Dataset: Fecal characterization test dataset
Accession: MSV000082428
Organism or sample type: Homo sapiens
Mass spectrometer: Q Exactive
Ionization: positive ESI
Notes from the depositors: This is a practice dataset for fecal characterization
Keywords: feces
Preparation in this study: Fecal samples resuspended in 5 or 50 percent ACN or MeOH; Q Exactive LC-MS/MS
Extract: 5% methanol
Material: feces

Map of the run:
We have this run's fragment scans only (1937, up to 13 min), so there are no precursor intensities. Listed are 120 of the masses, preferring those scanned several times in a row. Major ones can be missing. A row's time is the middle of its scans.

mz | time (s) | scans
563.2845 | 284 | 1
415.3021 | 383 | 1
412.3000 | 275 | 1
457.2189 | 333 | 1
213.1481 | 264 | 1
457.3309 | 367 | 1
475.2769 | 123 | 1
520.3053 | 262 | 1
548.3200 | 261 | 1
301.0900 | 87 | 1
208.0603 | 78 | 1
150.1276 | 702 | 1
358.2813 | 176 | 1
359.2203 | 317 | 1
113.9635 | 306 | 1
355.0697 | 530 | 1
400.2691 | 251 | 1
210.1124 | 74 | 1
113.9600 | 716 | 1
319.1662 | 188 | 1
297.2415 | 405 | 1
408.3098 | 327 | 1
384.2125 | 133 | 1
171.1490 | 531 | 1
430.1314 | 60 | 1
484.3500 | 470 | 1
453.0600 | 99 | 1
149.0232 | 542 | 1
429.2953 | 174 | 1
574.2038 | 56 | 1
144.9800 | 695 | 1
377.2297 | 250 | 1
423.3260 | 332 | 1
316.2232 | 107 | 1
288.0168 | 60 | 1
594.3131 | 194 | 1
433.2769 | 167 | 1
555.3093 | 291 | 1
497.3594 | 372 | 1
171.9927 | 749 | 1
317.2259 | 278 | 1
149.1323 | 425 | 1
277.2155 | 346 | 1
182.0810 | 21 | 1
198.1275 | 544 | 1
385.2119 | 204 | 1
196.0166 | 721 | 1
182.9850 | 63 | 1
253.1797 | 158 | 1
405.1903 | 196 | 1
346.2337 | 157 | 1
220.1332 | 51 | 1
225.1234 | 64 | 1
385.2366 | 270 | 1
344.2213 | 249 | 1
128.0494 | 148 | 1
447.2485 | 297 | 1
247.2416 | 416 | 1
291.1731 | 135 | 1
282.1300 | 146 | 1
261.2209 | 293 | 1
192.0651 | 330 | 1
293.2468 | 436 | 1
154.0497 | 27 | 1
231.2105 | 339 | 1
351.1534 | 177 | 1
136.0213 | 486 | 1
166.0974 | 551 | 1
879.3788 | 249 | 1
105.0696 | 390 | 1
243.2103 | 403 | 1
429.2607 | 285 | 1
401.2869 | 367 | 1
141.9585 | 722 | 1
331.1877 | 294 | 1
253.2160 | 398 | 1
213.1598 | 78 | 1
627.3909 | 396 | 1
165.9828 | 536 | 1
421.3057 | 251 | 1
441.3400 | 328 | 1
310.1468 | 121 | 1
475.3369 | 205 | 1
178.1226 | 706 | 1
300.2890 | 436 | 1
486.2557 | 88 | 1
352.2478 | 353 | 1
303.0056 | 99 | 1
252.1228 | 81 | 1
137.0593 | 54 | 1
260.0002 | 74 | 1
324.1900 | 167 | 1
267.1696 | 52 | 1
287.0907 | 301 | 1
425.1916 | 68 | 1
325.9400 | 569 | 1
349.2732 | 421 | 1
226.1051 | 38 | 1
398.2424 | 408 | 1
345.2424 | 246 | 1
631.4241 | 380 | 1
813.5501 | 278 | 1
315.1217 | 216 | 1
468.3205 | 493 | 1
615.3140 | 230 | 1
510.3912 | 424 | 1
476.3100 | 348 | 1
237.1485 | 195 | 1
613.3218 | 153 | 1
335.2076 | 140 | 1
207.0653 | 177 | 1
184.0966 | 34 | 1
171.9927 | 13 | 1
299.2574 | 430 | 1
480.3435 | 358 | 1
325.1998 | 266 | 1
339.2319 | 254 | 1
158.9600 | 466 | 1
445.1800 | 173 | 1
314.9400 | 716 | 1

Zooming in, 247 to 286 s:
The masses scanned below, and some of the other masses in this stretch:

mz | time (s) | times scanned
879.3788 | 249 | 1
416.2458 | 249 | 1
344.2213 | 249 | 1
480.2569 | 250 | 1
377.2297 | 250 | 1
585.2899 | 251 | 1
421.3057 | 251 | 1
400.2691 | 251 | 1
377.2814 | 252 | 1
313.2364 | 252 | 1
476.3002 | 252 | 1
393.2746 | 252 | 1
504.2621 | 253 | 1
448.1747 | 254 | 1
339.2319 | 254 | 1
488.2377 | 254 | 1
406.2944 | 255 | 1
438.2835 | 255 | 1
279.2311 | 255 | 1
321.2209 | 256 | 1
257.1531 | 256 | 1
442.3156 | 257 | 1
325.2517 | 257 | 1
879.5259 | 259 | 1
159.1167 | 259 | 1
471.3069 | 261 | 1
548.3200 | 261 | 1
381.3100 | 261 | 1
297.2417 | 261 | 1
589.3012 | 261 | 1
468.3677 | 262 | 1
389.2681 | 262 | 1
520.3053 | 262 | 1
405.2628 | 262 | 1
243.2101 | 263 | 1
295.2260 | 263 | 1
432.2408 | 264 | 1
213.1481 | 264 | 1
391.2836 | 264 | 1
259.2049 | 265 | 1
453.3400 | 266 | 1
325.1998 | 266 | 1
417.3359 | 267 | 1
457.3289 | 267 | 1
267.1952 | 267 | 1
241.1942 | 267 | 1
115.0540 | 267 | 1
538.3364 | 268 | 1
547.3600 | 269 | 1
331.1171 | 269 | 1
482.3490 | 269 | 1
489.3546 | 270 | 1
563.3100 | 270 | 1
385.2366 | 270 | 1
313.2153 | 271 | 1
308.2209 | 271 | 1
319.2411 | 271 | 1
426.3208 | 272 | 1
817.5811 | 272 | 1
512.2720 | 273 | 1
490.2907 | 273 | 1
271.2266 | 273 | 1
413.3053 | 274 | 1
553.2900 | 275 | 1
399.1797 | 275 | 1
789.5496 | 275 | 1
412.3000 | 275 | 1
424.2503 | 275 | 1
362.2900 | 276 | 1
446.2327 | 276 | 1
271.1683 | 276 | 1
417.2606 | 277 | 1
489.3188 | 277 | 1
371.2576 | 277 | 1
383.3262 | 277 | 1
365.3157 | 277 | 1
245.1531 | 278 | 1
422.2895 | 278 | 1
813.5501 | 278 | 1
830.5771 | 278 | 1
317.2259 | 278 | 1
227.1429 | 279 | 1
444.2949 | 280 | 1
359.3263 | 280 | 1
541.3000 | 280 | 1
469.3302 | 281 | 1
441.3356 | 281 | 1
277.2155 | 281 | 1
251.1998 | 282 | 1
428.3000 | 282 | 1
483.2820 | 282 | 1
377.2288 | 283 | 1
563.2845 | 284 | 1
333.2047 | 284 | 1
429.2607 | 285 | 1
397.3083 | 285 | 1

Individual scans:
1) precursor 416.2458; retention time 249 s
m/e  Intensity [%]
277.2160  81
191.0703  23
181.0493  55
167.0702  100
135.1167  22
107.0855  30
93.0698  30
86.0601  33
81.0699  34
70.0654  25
Formula only (level 4): C21H37NO5S, [M+H]+.
Annotated peaks:
- 277.2160 = C18H29O2+
- 191.0703 = C11H11O3+
- 181.0493 = C9H9O4+
- 167.0702 = C9H11O3+
- 135.1167 = C10H15+
- 107.0855 = C8H11+
- 93.0698 = C7H9+
- 86.0601 = C4H8NO+
- 81.0699 = C6H9+
- 70.0654 = C4H8N+

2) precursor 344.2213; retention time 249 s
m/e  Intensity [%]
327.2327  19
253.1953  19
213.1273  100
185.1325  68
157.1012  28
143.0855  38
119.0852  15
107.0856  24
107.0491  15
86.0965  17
Composition C21H30NO3+; not identified further.
Annotated peaks:
- 253.1953 = C19H25+
- 213.1273 = C15H17O+
- 185.1325 = C14H17+
- 157.1012 = C12H13+
- 143.0855 = C11H11+
- 119.0852 = C9H11+
- 107.0856 = C8H11+
- 107.0491 = C7H7O+
- 86.0965 = C5H12N+

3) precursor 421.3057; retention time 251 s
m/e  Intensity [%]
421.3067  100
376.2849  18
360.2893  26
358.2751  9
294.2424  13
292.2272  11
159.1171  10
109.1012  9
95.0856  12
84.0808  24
Tentative composition C24H41N2O4+.
Annotated peaks:
- 421.3067 = C24H41N2O4+ precursor
- 376.2849 = C23H38NO3+
- 360.2893 = C23H38NO2+
- 358.2751 = C23H36NO2+
- 294.2424 = C18H32NO2+
- 292.2272 = C18H30NO2+
- 159.1171 = C12H15+
- 109.1012 = C8H13+
- 95.0856 = C7H11+
- 84.0808 = C5H10N+

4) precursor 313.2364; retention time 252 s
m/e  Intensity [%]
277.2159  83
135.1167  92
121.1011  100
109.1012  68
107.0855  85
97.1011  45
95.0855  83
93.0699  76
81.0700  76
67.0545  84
Composition C18H33O4+; not identified further.
Annotated peaks:
- 277.2159 = C18H29O2+
- 135.1167 = C10H15+
- 121.1011 = C9H13+
- 109.1012 = C8H13+
- 107.0855 = C8H11+
- 97.1011 = C7H13+
- 95.0855 = C7H11+
- 93.0699 = C7H9+
- 81.0700 = C6H9+
- 67.0545 = C5H7+

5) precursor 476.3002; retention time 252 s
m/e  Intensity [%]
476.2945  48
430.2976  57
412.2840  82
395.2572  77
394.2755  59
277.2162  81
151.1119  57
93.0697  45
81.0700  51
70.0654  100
Composition C27H42NO6+; not identified further.
Annotated peaks:
- 412.2840 = C26H38NO3+
- 395.2572 = C26H35O3+
- 394.2755 = C26H36NO2+
- 277.2162 = C18H29O2+
- 151.1119 = C10H15O+
- 93.0697 = C7H9+
- 81.0700 = C6H9+
- 70.0654 = C4H8N+

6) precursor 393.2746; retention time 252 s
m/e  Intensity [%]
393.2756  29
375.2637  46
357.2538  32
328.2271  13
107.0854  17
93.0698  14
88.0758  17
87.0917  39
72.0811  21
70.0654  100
C22H37N2O4+; most likely C22H36N2O4 as [M+H]+. No structure assigned.
Annotated peaks:
- 393.2756 = C22H37N2O4+ precursor
- 375.2637 = C22H35N2O3+
- 357.2538 = C22H33N2O2+
- 328.2271 = C21H30NO2+
- 107.0854 = C8H11+
- 93.0698 = C7H9+
- 88.0758 = C4H10NO+
- 87.0917 = C4H11N2+
- 72.0811 = C4H10N+
- 70.0654 = C4H8N+

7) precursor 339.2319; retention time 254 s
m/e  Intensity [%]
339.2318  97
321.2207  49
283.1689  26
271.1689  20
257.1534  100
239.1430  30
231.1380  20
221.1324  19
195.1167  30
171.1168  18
Tentative composition C23H31O2+.
Annotated peaks:
- 339.2318 = C23H31O2+ precursor
- 321.2207 = C23H29O+
- 283.1689 = C19H23O2+
- 271.1689 = C18H23O2+
- 257.1534 = C17H21O2+
- 239.1430 = C17H19O+
- 231.1380 = C15H19O2+
- 221.1324 = C17H17+
- 195.1167 = C15H15+
- 171.1168 = C13H15+

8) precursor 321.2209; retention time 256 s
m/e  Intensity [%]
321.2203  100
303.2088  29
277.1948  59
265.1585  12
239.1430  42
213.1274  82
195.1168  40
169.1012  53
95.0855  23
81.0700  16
Tentative composition C23H29O+.
Annotated peaks:
- 321.2203 = C23H29O+ precursor
- 277.1948 = C21H25+
- 265.1585 = C19H21O+
- 239.1430 = C17H19O+
- 213.1274 = C15H17O+
- 195.1168 = C15H15+
- 169.1012 = C13H13+
- 95.0855 = C7H11+
- 81.0700 = C6H9+

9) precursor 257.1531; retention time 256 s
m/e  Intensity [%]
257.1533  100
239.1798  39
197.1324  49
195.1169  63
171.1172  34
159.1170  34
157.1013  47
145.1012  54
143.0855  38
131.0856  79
Composition C17H21O2+; not identified further.
Annotated peaks:
- 257.1533 = C17H21O2+ precursor
- 197.1324 = C15H17+
- 195.1169 = C15H15+
- 171.1172 = C13H15+
- 159.1170 = C12H15+
- 157.1013 = C12H13+
- 145.1012 = C11H13+
- 143.0855 = C11H11+
- 131.0856 = C10H11+

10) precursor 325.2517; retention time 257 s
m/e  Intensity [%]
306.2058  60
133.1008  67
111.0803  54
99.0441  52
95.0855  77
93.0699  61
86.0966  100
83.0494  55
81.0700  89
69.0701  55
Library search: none. No confident formula. By mass alone: 133.1008 C10H13+, 111.0803 C7H11O+, 99.0441 C5H7O2+, 95.0855 C7H11+, 93.0699 C7H9+, 86.0966 C5H12N+, 83.0494 C5H7O+, 81.0700 C6H9+, 69.0701 C5H9+.

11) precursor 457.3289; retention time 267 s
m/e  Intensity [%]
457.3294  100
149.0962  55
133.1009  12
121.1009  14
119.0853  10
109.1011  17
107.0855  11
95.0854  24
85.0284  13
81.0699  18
Composition C29H45O4+; not identified further. This scan alone may not settle the call.
Annotated peaks:
- 457.3294 = C29H45O4+ precursor
- 149.0962 = C10H13O+
- 133.1009 = C10H13+
- 121.1009 = C9H13+
- 119.0853 = C9H11+
- 109.1011 = C8H13+
- 107.0855 = C8H11+
- 95.0854 = C7H11+
- 85.0284 = C4H5O2+
- 81.0699 = C6H9+

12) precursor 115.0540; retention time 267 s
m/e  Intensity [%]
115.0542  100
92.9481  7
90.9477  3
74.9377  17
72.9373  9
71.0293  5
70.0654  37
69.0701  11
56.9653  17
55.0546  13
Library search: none. No confident formula.

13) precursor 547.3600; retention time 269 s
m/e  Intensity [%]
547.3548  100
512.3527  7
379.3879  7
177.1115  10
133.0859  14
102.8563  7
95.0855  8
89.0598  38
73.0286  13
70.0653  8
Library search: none. No confident formula. By mass alone: 133.0859 C6H13O3+, 95.0855 C7H11+, 89.0598 C4H9O2+, 73.0286 C3H5O2+, 70.0653 C4H8N+.

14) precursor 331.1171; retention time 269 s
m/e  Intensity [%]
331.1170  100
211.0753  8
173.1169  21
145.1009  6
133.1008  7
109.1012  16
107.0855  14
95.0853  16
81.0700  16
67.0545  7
Tentative composition C18H19O6+.
Annotated peaks:
- 331.1170 = C18H19O6+ precursor
- 211.0753 = C14H11O2+
- 145.1009 = C11H13+
- 133.1008 = C10H13+
- 109.1012 = C8H13+
- 107.0855 = C8H11+
- 95.0853 = C7H11+
- 81.0700 = C6H9+
- 67.0545 = C5H7+

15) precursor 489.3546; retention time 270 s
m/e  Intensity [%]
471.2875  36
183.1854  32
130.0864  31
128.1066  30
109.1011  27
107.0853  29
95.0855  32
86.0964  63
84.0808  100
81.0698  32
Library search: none. No confident formula. By mass alone: 130.0864 C6H12NO2+, 109.1011 C8H13+, 107.0853 C8H11+, 95.0855 C7H11+, 86.0964 C5H12N+, 84.0808 C5H10N+, 81.0698 C6H9+.

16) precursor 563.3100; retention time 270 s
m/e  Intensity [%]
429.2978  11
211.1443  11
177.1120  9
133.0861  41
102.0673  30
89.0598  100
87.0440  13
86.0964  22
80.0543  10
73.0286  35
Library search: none. No confident formula. By mass alone: 133.0861 C6H13O3+, 89.0598 C4H9O2+, 87.0440 C4H7O2+, 86.0964 C5H12N+, 73.0286 C3H5O2+.

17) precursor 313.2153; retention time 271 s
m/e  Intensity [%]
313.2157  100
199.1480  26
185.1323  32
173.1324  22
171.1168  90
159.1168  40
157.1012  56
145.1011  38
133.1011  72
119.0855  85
Tentative composition C21H29O2+.
Annotated peaks:
- 313.2157 = C21H29O2+ precursor
- 199.1480 = C15H19+
- 185.1323 = C14H17+
- 173.1324 = C13H17+
- 171.1168 = C13H15+
- 159.1168 = C12H15+
- 157.1012 = C12H13+
- 145.1011 = C11H13+
- 133.1011 = C10H13+
- 119.0855 = C9H11+

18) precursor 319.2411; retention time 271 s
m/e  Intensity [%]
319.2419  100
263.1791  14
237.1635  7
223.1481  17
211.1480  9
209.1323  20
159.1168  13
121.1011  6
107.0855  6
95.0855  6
Tentative composition C24H31+.
Annotated peaks:
- 319.2419 = C24H31+ precursor
- 263.1791 = C20H23+
- 237.1635 = C18H21+
- 223.1481 = C17H19+
- 211.1480 = C16H19+
- 209.1323 = C16H17+
- 159.1168 = C12H15+
- 121.1011 = C9H13+
- 107.0855 = C8H11+
- 95.0855 = C7H11+

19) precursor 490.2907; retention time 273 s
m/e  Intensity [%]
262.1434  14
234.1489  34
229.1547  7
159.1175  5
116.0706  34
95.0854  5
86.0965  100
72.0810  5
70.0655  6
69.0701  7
Tentative composition C26H40N3O6+.
Annotated peaks:
- 262.1434 = C15H20NO3+
- 234.1489 = C14H20NO2+
- 229.1547 = C11H21N2O3+
- 159.1175 = C12H15+
- 116.0706 = C5H10NO2+
- 95.0854 = C7H11+
- 86.0965 = C5H12N+
- 72.0810 = C4H10N+
- 70.0655 = C4H8N+
- 69.0701 = C5H9+

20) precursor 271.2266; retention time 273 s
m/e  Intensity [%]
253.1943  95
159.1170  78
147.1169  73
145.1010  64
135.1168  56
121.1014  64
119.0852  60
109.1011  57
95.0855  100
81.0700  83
Tentative composition C16H31O3+.
Annotated peaks:
- 147.1169 = C11H15+
- 145.1010 = C11H13+
- 135.1168 = C10H15+
- 121.1014 = C9H13+
- 119.0852 = C9H11+
- 109.1011 = C8H13+
- 95.0855 = C7H11+
- 81.0700 = C6H9+

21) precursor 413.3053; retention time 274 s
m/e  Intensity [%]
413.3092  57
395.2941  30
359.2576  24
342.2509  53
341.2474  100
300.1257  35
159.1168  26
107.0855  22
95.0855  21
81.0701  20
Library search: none. No confident formula. Precursor loses H2O to 395.2941. By mass alone: 159.1168 C12H15+, 107.0855 C8H11+, 95.0855 C7H11+, 81.0701 C6H9+.

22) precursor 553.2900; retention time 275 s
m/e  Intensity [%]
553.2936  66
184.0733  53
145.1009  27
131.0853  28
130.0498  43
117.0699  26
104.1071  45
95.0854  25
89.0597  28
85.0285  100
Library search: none. Formula candidates: C31H41N2O7+, score 0.47. By mass alone: 145.1009 C11H13+, 131.0853 C10H11+, 130.0498 C5H8NO3+, 117.0699 C9H9+, 104.1071 C5H14NO+, 95.0854 C7H11+, 89.0597 C4H9O2+, 85.0285 C4H5O2+.

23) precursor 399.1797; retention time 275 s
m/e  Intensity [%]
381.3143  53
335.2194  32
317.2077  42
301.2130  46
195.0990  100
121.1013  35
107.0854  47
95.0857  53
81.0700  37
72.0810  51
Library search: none. No confident formula. By mass alone: 121.1013 C9H13+, 107.0854 C8H11+, 95.0857 C7H11+, 81.0700 C6H9+, 72.0810 C4H10N+.

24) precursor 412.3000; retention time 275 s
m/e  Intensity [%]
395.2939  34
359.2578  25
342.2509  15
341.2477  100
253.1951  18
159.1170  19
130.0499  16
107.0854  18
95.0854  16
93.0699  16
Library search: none. No confident formula. By mass alone: 159.1170 C12H15+, 130.0499 C5H8NO3+, 107.0854 C8H11+, 95.0854 C7H11+, 93.0699 C7H9+.

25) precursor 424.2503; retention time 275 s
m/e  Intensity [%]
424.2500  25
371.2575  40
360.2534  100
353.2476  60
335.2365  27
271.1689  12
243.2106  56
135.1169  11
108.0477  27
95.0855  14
Tentative composition C23H38NO4S+. This scan alone may not settle the call.
Annotated peaks:
- 424.2500 = C23H38NO4S+ precursor
- 360.2534 = C22H34NO3+
- 271.1689 = C18H23O2+
- 243.2106 = C18H27+
- 135.1169 = C10H15+
- 108.0477 = C3H10NOS+
- 95.0855 = C7H11+

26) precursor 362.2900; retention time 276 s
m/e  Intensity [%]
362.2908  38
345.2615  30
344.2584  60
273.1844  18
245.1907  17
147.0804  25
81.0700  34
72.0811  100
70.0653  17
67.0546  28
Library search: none. No confident formula. By mass alone: 81.0700 C6H9+, 72.0811 C4H10N+, 70.0653 C4H8N+, 67.0546 C5H7+.

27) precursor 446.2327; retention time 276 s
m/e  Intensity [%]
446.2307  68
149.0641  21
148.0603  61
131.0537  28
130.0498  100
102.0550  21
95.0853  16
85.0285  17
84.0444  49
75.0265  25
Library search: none. No confident formula. By mass alone: 130.0498 C5H8NO3+, 102.0550 C4H8NO2+, 95.0853 C7H11+, 85.0285 C4H5O2+, 84.0444 C4H6NO+.

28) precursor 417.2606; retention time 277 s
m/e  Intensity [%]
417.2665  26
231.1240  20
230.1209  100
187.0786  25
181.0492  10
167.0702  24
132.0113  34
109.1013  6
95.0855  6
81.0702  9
Composition C23H38NaO5+; not identified further. Another ion of the same compound would help confirm this. Much of the strong signal is not assigned to this ion.

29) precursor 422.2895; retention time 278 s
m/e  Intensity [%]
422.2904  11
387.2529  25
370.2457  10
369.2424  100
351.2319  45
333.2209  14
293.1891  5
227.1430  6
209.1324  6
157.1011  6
C24H40NO5+; most likely C24H36O5 as [M+NH4]+. No structure assigned.
Candidates for C24H36O5 [M+NH4]+, with the chance of each:
- 12alpha-hydroxy-3,7-diketocholanic acid, CC(CCC(=O)O)C1CCC2C3C(=O)CC4CC(=O)CCC4(C)C3CC(O)C12C, p=0.21
- 6,7-diketolithocholic acid, CC(CCC(=O)O)C1CCC2C3C(=O)C(=O)C4CC(O)CCC4(C)C3CCC12C, p=0.05
- CC(CCC(=O)O)C1CCC2C3CC(=O)C4=CC(O)CCC4(C)C3CC(O)C12C, p=0.03
- other, p=0.71
Annotated peaks:
- 422.2904 = C24H40NO5+ precursor
- 387.2529 = C24H35O4+
- 369.2424 = C24H33O3+
- 351.2319 = C24H31O2+
- 333.2209 = C24H29O+
- 293.1891 = C21H25O+
- 227.1430 = C16H19O+
- 209.1324 = C16H17+
- 157.1011 = C12H13+

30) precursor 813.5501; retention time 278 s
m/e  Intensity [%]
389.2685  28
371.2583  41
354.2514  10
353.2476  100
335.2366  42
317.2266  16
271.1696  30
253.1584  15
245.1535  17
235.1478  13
Composition C48H77O10+; not identified further.
Annotated peaks:
- 389.2685 = C24H37O4+
- 371.2583 = C24H35O3+
- 353.2476 = C24H33O2+
- 335.2366 = C24H31O+
- 317.2266 = C24H29+
- 271.1696 = C18H23O2+
- 253.1584 = C18H21O+
- 245.1535 = C16H21O2+
- 235.1478 = C18H19+

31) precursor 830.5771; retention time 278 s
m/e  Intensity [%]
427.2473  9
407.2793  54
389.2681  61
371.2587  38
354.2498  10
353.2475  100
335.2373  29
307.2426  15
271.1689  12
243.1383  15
[2M+NH4]+ of C24H38O5; a weak lead is 3-Dehydrocholic acid, CC(CCC(=O)O)C1CCC2C3C(O)CC4CC(=O)CCC4(C)C3CC(O)C12C or something close to it. Another ion of the same compound would help confirm this.
Annotated peaks:
- 427.2473 = C26H35O5+
- 407.2793 = C24H39O5+
- 389.2681 = C24H37O4+
- 371.2587 = C24H35O3+
- 353.2475 = C24H33O2+
- 335.2373 = C24H31O+
- 307.2426 = C23H31+
- 271.1689 = C18H23O2+
- 243.1383 = C16H19O2+

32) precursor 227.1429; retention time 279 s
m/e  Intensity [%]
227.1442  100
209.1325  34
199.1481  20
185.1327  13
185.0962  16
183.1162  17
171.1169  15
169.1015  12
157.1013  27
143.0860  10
Composition C16H19O+; not identified further.
Annotated peaks:
- 227.1442 = C16H19O+ precursor
- 209.1325 = C16H17+
- 199.1481 = C15H19+
- 185.1327 = C14H17+
- 185.0962 = C13H13O+
- 183.1162 = C14H15+
- 171.1169 = C13H15+
- 169.1015 = C13H13+
- 157.1013 = C12H13+
- 143.0860 = C11H11+

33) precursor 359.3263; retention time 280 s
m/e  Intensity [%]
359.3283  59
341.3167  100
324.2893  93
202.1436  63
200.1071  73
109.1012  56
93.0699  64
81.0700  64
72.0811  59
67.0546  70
C20H43N2O3+; most likely C20H42N2O3 as [M+H]+. No structure assigned. This scan alone may not settle the call.
Candidates for C20H42N2O3 [M+H]+, with the chance of each:
- NCCCCNC(=O)CCCCCCCCC(O)CCCCCCO (in silico), p=0.08
- NCCCCNC(=O)CCCCCCCC(O)CCCCCCCO (in silico), p=0.07
- other, p=0.85
Annotated peaks:
- 359.3283 = C20H43N2O3+ precursor
- 341.3167 = C20H41N2O2+
- 324.2893 = C20H38NO2+
- 202.1436 = C10H20NO3+
- 109.1012 = C8H13+
- 93.0699 = C7H9+
- 81.0700 = C6H9+
- 72.0811 = C4H10N+
- 67.0546 = C5H7+

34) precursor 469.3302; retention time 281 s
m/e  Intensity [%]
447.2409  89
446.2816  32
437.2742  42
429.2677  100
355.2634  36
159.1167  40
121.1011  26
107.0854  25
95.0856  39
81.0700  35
Tentative composition C30H45O4+. This scan alone may not settle the call.
Annotated peaks:
- 355.2634 = C24H35O2+
- 159.1167 = C12H15+
- 121.1011 = C9H13+
- 107.0854 = C8H11+
- 95.0856 = C7H11+
- 81.0700 = C6H9+

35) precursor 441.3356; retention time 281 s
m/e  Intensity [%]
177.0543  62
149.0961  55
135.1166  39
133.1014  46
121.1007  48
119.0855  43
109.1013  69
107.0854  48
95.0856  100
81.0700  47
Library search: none. No confident formula. By mass alone: 149.0961 C10H13O+, 135.1166 C10H15+, 133.1014 C10H13+, 121.1007 C9H13+, 119.0855 C9H11+, 109.1013 C8H13+, 107.0854 C8H11+, 95.0856 C7H11+, 81.0700 C6H9+.

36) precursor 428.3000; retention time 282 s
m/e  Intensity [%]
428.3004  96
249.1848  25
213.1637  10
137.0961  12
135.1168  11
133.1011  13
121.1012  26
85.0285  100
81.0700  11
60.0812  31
Level 3: CAR 16:2;O2 | C23H41NO6 | [M+H]+.
Annotated peaks:
- 428.3004 = C23H42NO6+ precursor
- 249.1848 = C16H25O2+
- 213.1637 = C16H21+
- 137.0961 = C9H13O+
- 135.1168 = C10H15+
- 133.1011 = C10H13+
- 121.1012 = C9H13+
- 85.0285 = C4H5O2+
- 81.0700 = C6H9+
- 60.0812 = C3H10N+

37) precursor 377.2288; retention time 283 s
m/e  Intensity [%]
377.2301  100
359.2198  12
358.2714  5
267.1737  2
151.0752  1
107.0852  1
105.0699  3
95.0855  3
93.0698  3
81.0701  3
C20H34NaO5+; most likely C20H34O5 as [M+Na]+. No structure assigned.
Annotated peaks:
- 377.2301 = C20H34NaO5+ precursor
- 359.2198 = C20H32NaO4+
- 267.1737 = C19H23O+
- 151.0752 = C9H11O2+
- 107.0852 = C8H11+
- 105.0699 = C8H9+
- 95.0855 = C7H11+
- 93.0698 = C7H9+
- 81.0701 = C6H9+

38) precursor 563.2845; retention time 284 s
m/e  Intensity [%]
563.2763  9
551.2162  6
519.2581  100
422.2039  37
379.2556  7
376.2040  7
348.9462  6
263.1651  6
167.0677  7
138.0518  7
Tentative composition C29H40N4NaO6+. Another ion of the same compound would help confirm this.
Annotated peaks:
- 422.2039 = C22H29N3NaO4+
- 263.1651 = C16H23O3+
- 167.0677 = C7H12NaO3+

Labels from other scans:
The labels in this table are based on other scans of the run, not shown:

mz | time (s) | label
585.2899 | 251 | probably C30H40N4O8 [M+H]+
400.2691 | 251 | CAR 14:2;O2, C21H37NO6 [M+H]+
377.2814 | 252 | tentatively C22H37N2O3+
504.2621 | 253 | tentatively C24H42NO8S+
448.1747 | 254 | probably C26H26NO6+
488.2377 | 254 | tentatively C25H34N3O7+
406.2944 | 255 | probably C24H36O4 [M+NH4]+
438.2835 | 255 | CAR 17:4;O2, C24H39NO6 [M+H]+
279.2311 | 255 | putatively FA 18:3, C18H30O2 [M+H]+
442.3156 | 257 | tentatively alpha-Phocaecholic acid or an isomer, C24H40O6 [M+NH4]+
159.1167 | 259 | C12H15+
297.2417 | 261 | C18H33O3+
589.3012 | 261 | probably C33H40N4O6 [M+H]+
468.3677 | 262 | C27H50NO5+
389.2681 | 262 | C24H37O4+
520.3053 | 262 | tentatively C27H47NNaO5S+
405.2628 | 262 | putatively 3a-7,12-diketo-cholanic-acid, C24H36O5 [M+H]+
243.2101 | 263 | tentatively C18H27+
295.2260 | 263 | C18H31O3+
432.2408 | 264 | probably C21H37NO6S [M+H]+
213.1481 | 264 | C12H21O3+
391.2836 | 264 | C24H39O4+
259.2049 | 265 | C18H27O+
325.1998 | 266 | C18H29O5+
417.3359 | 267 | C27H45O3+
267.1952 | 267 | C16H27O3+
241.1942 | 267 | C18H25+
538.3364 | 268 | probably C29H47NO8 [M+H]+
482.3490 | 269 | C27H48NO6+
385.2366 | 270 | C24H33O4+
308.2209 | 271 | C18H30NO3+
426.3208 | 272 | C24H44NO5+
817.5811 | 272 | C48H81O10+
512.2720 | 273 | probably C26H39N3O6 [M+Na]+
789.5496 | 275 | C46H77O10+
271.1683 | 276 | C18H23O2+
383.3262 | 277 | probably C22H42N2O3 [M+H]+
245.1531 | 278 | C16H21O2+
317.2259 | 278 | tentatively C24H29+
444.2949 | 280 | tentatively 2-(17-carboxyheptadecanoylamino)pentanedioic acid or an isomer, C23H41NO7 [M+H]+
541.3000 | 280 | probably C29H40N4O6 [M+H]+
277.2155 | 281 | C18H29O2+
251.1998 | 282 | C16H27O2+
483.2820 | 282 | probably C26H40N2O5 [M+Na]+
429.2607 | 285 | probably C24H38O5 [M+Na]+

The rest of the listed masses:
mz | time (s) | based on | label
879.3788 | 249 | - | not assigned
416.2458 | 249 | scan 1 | probably C21H37NO5S [M+H]+
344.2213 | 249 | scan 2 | C21H30NO3+
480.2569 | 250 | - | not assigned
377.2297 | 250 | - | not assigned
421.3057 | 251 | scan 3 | tentatively C24H41N2O4+
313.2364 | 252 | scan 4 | C18H33O4+
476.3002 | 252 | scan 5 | C27H42NO6+
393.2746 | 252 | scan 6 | probably C22H36N2O4 [M+H]+
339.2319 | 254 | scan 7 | tentatively C23H31O2+
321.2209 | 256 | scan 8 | tentatively C23H29O+
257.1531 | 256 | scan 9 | C17H21O2+
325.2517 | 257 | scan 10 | not assigned
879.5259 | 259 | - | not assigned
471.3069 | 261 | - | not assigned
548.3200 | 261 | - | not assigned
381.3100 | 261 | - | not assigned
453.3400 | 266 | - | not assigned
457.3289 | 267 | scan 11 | probably C29H45O4+
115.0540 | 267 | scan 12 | not assigned
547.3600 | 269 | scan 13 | not assigned
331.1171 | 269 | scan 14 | tentatively C18H19O6+
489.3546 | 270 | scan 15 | not assigned
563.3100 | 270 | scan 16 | not assigned
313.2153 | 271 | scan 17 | tentatively C21H29O2+
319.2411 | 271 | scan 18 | tentatively C24H31+
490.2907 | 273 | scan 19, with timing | probably [M+H]+ of the molecule that gives 512.2720 (C26H39N3O6)
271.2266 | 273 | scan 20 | tentatively C16H31O3+
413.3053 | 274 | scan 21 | not assigned
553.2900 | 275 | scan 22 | not assigned
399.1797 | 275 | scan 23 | not assigned
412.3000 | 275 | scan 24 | not assigned
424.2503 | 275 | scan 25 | tentatively C23H38NO4S+
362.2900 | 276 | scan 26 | not assigned
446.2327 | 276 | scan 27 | not assigned
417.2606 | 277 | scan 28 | probably C23H38NaO5+ (the spectrum may be mixed)
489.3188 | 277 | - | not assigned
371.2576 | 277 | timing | probably [M+H-2H2O]+ of the molecule that gives 830.5771 (tentatively 3-Dehydrocholic acid or an isomer)
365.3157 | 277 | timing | probably [M+H-H2O]+ of the molecule that gives 383.3262 (C22H42N2O3)
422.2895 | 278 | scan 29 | probably C24H36O5 [M+NH4]+
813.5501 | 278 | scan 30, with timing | probably [2M+H]+ of the molecule that gives 830.5771 (tentatively 3-Dehydrocholic acid or an isomer)
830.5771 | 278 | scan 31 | tentatively 3-Dehydrocholic acid or an isomer, C24H38O5 [2M+NH4]+
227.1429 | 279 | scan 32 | C16H19O+
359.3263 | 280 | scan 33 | probably C20H42N2O3 [M+H]+
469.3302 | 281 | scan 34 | tentatively C30H45O4+
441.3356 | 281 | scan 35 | not assigned
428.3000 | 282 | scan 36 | CAR 16:2;O2, C23H41NO6 [M+H]+
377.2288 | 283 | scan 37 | probably C20H34O5 [M+Na]+
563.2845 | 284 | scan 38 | tentatively C29H40N4NaO6+
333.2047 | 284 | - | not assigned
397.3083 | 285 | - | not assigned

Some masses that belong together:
- At 273 s, 2 masses probably come from one molecule, C26H39N3O6: 512.2720 [M+Na]+ and 490.2907 [M+H]+.
- At 277 s, 2 masses probably come from one molecule, C22H42N2O3: 383.3262 [M+H]+ and 365.3157 [M+H-H2O]+.
- At 278 s, 3 masses probably come from one molecule, tentatively 3-Dehydrocholic acid or an isomer (C24H38O5): 830.5771 [2M+NH4]+, 371.2576 [M+H-2H2O]+ and 813.5501 [2M+H]+.